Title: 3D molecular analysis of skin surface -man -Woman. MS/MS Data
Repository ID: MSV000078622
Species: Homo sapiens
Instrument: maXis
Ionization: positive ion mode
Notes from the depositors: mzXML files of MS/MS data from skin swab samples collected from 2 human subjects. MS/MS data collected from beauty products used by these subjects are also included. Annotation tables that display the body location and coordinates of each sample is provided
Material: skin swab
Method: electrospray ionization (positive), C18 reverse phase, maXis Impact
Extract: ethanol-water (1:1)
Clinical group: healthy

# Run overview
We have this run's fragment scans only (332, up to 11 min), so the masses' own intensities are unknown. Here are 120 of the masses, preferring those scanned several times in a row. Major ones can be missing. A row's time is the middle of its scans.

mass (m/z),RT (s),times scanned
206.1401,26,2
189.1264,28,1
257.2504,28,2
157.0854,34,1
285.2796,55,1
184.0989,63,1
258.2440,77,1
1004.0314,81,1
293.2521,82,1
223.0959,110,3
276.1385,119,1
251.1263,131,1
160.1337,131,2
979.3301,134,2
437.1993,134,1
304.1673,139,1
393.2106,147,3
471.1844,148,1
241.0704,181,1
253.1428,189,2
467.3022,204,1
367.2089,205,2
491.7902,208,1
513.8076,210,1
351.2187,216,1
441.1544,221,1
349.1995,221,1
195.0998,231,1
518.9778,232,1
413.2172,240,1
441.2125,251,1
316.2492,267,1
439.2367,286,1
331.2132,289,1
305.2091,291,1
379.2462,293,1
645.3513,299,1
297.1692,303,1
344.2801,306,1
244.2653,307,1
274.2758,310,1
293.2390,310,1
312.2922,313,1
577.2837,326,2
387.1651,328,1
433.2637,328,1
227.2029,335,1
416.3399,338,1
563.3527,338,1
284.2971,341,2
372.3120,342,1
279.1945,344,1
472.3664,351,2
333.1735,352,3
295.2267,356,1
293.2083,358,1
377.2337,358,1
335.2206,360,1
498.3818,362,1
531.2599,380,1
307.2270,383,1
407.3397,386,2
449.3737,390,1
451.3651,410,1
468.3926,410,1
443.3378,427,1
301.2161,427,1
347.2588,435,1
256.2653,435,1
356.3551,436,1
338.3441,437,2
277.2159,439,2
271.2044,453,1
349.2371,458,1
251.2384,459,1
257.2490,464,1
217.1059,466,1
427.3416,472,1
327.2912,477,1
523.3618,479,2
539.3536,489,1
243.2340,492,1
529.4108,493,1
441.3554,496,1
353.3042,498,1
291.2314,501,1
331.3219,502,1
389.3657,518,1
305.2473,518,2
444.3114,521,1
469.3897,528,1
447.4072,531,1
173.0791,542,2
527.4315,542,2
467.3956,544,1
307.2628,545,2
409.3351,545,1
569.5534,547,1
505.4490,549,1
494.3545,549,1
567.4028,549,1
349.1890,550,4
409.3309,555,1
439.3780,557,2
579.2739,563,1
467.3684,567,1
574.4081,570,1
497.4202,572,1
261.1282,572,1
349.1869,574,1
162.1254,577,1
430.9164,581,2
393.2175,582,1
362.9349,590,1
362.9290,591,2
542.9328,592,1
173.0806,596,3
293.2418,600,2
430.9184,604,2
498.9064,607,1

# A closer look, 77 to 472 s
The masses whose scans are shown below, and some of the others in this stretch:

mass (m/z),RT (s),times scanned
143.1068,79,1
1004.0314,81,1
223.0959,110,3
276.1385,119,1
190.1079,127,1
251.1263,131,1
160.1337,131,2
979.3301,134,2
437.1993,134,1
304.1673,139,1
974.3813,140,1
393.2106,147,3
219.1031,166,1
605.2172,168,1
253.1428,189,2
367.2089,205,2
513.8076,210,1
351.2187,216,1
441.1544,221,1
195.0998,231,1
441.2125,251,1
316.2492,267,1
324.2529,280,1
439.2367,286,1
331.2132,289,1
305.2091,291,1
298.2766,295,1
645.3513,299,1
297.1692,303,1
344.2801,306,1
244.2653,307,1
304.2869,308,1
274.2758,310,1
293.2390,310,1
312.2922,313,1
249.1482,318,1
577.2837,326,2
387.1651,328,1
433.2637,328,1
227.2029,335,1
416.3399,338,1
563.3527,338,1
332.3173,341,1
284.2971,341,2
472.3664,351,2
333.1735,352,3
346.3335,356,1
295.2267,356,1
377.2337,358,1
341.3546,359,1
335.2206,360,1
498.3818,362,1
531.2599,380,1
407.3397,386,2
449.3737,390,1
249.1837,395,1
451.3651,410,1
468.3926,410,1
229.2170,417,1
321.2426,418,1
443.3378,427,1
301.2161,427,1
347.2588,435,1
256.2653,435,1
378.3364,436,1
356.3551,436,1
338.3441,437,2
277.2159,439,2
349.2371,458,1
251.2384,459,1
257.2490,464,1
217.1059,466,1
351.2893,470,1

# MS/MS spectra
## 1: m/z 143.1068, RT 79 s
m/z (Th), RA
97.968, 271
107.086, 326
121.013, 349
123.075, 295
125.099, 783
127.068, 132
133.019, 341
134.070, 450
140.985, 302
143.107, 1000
Likely formula C8H14O2 ([M+H]+, ion C8H15O2+).

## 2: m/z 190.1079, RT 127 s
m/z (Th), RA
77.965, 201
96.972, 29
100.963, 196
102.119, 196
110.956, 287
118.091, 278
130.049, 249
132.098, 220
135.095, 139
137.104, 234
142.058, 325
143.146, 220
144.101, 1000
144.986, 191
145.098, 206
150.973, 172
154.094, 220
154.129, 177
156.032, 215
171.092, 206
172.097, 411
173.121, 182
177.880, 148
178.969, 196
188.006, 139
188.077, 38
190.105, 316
The ion is C8H16NO4+. Some main peaks are unassigned, so the spectrum may be mixed.

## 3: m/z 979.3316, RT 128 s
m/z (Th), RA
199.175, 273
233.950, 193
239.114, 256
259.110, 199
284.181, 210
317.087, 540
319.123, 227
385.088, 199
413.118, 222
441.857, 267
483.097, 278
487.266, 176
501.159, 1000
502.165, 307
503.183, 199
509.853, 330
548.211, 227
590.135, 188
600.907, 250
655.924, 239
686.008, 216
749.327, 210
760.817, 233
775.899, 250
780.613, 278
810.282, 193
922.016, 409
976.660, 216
Best ion formula, uncertain: C40H60NaO26+. This ion alone may not settle the call.
Annotated peaks: 239.114 = C9H19O7+; 319.123 = C10H23O11+

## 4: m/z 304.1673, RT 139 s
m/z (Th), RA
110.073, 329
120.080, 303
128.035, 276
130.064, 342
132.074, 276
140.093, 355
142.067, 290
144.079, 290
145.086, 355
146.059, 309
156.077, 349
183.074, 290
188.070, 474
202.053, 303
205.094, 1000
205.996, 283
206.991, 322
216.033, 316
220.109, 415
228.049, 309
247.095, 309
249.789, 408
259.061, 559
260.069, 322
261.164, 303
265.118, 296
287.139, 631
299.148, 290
Best ion formula, uncertain: C16H22N3O3+. Some main peaks are unassigned, so the spectrum may be mixed.

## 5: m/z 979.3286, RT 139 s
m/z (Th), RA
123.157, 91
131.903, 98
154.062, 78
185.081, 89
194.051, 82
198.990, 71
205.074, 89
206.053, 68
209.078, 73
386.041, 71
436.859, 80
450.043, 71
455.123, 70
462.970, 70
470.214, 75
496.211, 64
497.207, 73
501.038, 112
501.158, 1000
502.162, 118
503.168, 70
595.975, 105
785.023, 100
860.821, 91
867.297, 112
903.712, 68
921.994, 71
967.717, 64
Likely formula C20H30O13 ([2M+Na]+, ion C40H60NaO26+). This ion alone may not settle the call.
Annotated peaks: 185.081 = C9H13O4+; 209.078 = C9H14NaO4+

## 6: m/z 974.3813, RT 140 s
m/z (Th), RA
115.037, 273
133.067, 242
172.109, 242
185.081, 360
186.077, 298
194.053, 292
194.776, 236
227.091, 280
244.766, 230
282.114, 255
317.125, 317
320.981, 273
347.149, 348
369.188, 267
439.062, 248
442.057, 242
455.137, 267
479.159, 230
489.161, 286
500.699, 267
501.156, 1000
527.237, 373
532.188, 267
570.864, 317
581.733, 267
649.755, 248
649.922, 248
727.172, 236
Best ion formula, uncertain: C40H64NO26+. This ion alone may not settle the call.
Annotated peaks: 185.081 = C9H13O4+; 186.077 = C8H12NO4+; 227.091 = C11H15O5+; 282.114 = C17H16NO3+; 317.125 = C14H21O8+; 347.149 = C19H23O6+; 727.172 = C24H39O25+

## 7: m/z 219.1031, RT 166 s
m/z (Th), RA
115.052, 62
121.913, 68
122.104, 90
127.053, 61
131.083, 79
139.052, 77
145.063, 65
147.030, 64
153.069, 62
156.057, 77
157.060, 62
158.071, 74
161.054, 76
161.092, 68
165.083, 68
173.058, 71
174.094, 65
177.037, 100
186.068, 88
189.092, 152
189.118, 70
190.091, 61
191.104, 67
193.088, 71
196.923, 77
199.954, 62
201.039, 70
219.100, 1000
Best ion formula, uncertain: C13H15O3+. A better scan would help confirm this.

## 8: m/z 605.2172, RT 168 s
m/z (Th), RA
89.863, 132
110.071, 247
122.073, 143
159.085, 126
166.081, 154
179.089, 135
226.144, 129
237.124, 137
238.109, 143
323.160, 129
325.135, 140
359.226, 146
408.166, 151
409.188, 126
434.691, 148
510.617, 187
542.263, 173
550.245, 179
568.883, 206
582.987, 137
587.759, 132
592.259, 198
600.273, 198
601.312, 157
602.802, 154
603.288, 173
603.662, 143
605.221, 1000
Best ion formula, uncertain: C28H38NaO13+. This ion alone may not settle the call. Some main peaks are unassigned, so the spectrum may be mixed.

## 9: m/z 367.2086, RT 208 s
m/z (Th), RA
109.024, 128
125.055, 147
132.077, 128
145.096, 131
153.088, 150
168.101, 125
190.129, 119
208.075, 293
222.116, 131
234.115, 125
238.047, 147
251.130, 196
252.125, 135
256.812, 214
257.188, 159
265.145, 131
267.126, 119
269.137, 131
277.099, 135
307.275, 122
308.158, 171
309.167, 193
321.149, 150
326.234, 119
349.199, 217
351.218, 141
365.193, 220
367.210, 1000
Best ion formula, uncertain: C18H32NaO6+. This spectrum alone may not be enough to confirm it.

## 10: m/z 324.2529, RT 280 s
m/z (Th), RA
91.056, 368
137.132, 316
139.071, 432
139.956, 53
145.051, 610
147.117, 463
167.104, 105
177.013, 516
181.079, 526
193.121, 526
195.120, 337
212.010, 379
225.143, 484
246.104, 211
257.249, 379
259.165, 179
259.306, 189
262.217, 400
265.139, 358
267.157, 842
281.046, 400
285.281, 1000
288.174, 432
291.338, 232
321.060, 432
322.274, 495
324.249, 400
Best ion formula, uncertain: C17H35NNaO3+. This ion alone may not settle the call. Some main peaks are unassigned, so the spectrum may be mixed.

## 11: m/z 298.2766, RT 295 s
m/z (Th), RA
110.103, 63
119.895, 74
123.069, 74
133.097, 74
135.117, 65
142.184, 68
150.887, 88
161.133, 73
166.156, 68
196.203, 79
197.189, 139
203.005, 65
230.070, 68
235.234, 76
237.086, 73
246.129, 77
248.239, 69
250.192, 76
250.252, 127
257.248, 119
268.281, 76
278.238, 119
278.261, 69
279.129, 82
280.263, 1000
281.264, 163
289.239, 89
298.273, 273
Best ion formula, uncertain: C18H36NO2+.
Annotated peaks: 135.117 = C10H15+; 161.133 = C12H17+; 197.189 = C13H25O+; 248.239 = C17H30N+; 250.252 = C17H32N+; 257.248 = C16H33O2+; 280.263 = C18H34NO+; 298.273 = precursor

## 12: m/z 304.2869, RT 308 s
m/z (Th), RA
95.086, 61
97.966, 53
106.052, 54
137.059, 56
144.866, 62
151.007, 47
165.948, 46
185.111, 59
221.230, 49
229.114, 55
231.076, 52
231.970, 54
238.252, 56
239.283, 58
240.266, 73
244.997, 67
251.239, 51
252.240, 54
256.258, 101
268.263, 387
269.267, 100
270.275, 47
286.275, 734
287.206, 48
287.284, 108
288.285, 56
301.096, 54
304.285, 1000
Best ion formula, uncertain: C17H38NO3+.
Annotated peaks: 95.086 = C7H11+; 238.252 = C16H32N+; 240.266 = C16H34N+; 251.239 = C17H31O+; 268.263 = C17H34NO+; 286.275 = C17H36NO2+; 304.285 = precursor

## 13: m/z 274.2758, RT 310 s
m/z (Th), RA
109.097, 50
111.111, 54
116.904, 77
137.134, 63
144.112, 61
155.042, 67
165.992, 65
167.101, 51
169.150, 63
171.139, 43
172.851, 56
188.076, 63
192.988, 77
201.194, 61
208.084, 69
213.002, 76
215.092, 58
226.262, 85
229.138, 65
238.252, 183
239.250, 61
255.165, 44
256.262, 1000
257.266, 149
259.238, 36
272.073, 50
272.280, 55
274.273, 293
Best ion formula, uncertain: C16H36NO2+.
Annotated peaks: 137.134 = C10H17+; 238.252 = C16H32N+; 256.262 = C16H34NO+; 274.273 = precursor

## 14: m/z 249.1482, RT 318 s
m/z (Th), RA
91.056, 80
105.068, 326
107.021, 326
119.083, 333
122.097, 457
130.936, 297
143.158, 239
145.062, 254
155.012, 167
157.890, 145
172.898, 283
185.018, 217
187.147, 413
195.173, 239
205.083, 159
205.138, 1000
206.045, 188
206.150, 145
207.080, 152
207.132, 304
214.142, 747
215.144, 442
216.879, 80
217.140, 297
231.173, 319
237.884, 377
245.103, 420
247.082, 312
Best ion formula, uncertain: C13H22NaO3+. This ion alone may not settle the call. Some main peaks are unassigned, so the spectrum may be mixed.

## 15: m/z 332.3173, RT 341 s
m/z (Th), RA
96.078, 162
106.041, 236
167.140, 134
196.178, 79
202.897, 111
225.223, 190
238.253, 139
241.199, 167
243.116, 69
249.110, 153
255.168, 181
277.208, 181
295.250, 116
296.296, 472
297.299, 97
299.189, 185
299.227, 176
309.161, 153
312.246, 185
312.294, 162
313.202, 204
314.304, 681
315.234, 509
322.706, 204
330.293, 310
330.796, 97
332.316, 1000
Best ion formula, uncertain: C19H42NO3+.

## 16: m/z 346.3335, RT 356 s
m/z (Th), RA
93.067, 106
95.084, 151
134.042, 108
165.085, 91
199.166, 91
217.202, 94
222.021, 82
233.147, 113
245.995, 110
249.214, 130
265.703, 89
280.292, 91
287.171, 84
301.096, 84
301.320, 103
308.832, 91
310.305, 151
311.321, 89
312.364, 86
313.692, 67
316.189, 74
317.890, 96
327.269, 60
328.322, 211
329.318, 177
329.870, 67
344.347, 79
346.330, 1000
Best ion formula, uncertain: C20H44NO3+. A better scan would help confirm this.

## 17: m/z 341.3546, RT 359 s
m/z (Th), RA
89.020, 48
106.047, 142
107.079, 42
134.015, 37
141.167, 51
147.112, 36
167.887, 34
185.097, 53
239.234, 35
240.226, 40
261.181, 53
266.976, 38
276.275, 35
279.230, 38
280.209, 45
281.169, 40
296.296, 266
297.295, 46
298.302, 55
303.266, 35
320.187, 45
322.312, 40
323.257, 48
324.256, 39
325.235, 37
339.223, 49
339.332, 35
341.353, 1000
Best ion formula, uncertain: C21H45N2O+. This spectrum alone may not be enough to confirm it.

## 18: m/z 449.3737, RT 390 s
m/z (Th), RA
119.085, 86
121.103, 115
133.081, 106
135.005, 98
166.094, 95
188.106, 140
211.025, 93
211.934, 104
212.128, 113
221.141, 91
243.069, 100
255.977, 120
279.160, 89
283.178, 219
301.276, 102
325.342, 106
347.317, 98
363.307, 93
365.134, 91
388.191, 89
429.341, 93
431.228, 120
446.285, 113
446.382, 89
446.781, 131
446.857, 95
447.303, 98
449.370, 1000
Best ion formula, uncertain: C27H49N2O3+.

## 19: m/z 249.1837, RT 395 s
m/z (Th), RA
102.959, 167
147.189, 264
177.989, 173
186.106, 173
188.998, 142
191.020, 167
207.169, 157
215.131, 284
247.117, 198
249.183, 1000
Best ion formula, uncertain: C14H26NaO2+. This ion alone may not settle the call. Some main peaks are unassigned, so the spectrum may be mixed.

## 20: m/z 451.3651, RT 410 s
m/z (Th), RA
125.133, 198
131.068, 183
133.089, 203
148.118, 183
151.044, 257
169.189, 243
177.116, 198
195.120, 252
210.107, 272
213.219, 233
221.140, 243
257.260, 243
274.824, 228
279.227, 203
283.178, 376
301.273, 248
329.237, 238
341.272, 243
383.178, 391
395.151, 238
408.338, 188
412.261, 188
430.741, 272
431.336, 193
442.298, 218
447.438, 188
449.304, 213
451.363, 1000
Best ion formula, uncertain: C24H51O7+. A better scan would help confirm this. Some main peaks are unassigned, so the spectrum may be mixed.

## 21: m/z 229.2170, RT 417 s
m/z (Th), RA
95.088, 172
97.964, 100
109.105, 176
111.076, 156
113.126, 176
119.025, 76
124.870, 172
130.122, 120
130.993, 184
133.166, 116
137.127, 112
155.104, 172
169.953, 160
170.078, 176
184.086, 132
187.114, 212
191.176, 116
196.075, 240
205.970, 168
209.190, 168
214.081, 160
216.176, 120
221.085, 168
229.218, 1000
Best ion formula, uncertain: C14H29O2+. A better scan would help confirm this. Some main peaks are unassigned, so the spectrum may be mixed.

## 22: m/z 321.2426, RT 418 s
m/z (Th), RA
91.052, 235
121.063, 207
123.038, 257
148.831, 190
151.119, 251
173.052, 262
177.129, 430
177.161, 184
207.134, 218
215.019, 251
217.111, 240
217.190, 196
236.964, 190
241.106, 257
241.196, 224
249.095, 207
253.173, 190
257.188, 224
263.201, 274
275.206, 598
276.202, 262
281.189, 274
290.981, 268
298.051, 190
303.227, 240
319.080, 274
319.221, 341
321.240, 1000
Best ion formula, uncertain: C20H33O3+. Some main peaks are unassigned, so the spectrum may be mixed.

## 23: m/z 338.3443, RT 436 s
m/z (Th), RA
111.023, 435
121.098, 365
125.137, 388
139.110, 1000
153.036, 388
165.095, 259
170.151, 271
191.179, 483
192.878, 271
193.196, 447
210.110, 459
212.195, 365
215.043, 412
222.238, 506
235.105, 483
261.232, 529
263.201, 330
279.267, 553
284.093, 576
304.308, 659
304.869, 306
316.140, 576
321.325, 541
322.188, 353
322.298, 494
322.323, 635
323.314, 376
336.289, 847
Best ion formula, uncertain: C22H44NO+. A better scan would help confirm this. Some main peaks are unassigned, so the spectrum may be mixed.

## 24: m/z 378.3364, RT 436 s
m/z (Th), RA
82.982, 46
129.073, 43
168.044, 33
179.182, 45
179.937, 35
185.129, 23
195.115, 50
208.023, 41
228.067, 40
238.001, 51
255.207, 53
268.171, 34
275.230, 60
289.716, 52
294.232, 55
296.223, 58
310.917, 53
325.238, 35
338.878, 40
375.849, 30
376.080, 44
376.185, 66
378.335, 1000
Best ion formula, uncertain: C22H45NNaO2+. This ion alone may not settle the call.

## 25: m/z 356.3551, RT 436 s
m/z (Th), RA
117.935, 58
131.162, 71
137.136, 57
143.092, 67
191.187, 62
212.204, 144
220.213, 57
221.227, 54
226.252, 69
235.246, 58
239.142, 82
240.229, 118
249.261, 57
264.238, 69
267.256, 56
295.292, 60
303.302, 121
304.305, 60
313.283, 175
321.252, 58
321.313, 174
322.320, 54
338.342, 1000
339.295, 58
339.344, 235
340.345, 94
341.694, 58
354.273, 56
Best ion formula, uncertain: C22H46NO2+. A better scan would help confirm this.
Annotated peaks: 226.252 = C15H32N+; 303.302 = C22H39+; 321.313 = C22H41O+; 338.342 = C22H44NO+

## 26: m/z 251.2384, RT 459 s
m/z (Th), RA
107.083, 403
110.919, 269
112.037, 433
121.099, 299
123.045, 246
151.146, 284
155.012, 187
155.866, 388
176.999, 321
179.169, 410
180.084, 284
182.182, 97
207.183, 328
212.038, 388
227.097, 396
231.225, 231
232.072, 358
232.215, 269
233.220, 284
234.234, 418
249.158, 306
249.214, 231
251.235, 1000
Best ion formula, uncertain: C17H31O+. A better scan would help confirm this. Some main peaks are unassigned, so the spectrum may be mixed.

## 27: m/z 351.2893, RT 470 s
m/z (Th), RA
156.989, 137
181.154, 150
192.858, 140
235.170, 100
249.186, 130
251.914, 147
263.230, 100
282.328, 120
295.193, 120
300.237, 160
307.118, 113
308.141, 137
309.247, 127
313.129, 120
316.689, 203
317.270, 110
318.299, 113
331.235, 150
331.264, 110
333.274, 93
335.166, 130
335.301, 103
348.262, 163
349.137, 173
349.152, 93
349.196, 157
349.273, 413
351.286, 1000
Best ion formula, uncertain: C22H39O3+.

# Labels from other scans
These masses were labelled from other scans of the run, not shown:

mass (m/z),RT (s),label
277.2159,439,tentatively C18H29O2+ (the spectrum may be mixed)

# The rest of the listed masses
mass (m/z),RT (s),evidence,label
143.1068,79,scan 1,probably C8H14O2 [M+H]+
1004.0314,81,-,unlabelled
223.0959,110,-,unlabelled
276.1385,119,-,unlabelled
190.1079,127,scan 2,probably C8H16NO4+ (the spectrum may be mixed)
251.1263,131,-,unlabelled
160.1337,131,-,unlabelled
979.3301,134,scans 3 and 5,probably C20H30O13 [2M+Na]+
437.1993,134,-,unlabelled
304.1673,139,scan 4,tentatively C16H22N3O3+ (the spectrum may be mixed)
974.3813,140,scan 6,tentatively C40H64NO26+
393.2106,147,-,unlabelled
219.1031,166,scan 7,tentatively C13H15O3+
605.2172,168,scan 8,tentatively C28H38NaO13+ (the spectrum may be mixed)
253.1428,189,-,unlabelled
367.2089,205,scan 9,tentatively C18H32NaO6+
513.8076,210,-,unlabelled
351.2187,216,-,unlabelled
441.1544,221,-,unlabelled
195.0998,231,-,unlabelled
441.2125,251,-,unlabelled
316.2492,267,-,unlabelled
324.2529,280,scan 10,tentatively C17H35NNaO3+ (the spectrum may be mixed)
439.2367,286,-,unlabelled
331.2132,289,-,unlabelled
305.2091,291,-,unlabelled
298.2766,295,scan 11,tentatively C18H36NO2+
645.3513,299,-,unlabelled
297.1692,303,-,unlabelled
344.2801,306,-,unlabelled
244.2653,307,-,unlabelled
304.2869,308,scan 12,tentatively C17H38NO3+
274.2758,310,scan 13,tentatively C16H36NO2+
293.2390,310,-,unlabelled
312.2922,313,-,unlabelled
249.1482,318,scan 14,tentatively C13H22NaO3+ (the spectrum may be mixed)
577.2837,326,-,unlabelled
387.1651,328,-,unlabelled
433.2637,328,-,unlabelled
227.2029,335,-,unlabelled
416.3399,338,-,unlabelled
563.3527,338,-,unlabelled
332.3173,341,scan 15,tentatively C19H42NO3+
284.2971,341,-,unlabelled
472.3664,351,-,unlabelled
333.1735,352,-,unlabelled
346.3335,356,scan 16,tentatively C20H44NO3+
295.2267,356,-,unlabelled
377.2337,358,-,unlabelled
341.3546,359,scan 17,tentatively C21H45N2O+
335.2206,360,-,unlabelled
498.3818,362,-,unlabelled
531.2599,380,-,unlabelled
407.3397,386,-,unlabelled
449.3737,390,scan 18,tentatively C27H49N2O3+
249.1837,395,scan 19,tentatively C14H26NaO2+ (the spectrum may be mixed)
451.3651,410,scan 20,tentatively C24H51O7+ (the spectrum may be mixed)
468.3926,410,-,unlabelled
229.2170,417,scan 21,tentatively C14H29O2+ (the spectrum may be mixed)
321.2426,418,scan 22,tentatively C20H33O3+ (the spectrum may be mixed)
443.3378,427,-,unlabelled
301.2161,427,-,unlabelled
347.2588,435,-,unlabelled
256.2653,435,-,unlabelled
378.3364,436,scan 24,tentatively C22H45NNaO2+
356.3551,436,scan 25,tentatively C22H46NO2+
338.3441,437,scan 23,tentatively C22H44NO+ (the spectrum may be mixed)
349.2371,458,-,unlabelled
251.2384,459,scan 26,tentatively C17H31O+ (the spectrum may be mixed)
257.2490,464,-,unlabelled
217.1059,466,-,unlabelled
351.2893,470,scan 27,tentatively C22H39O3+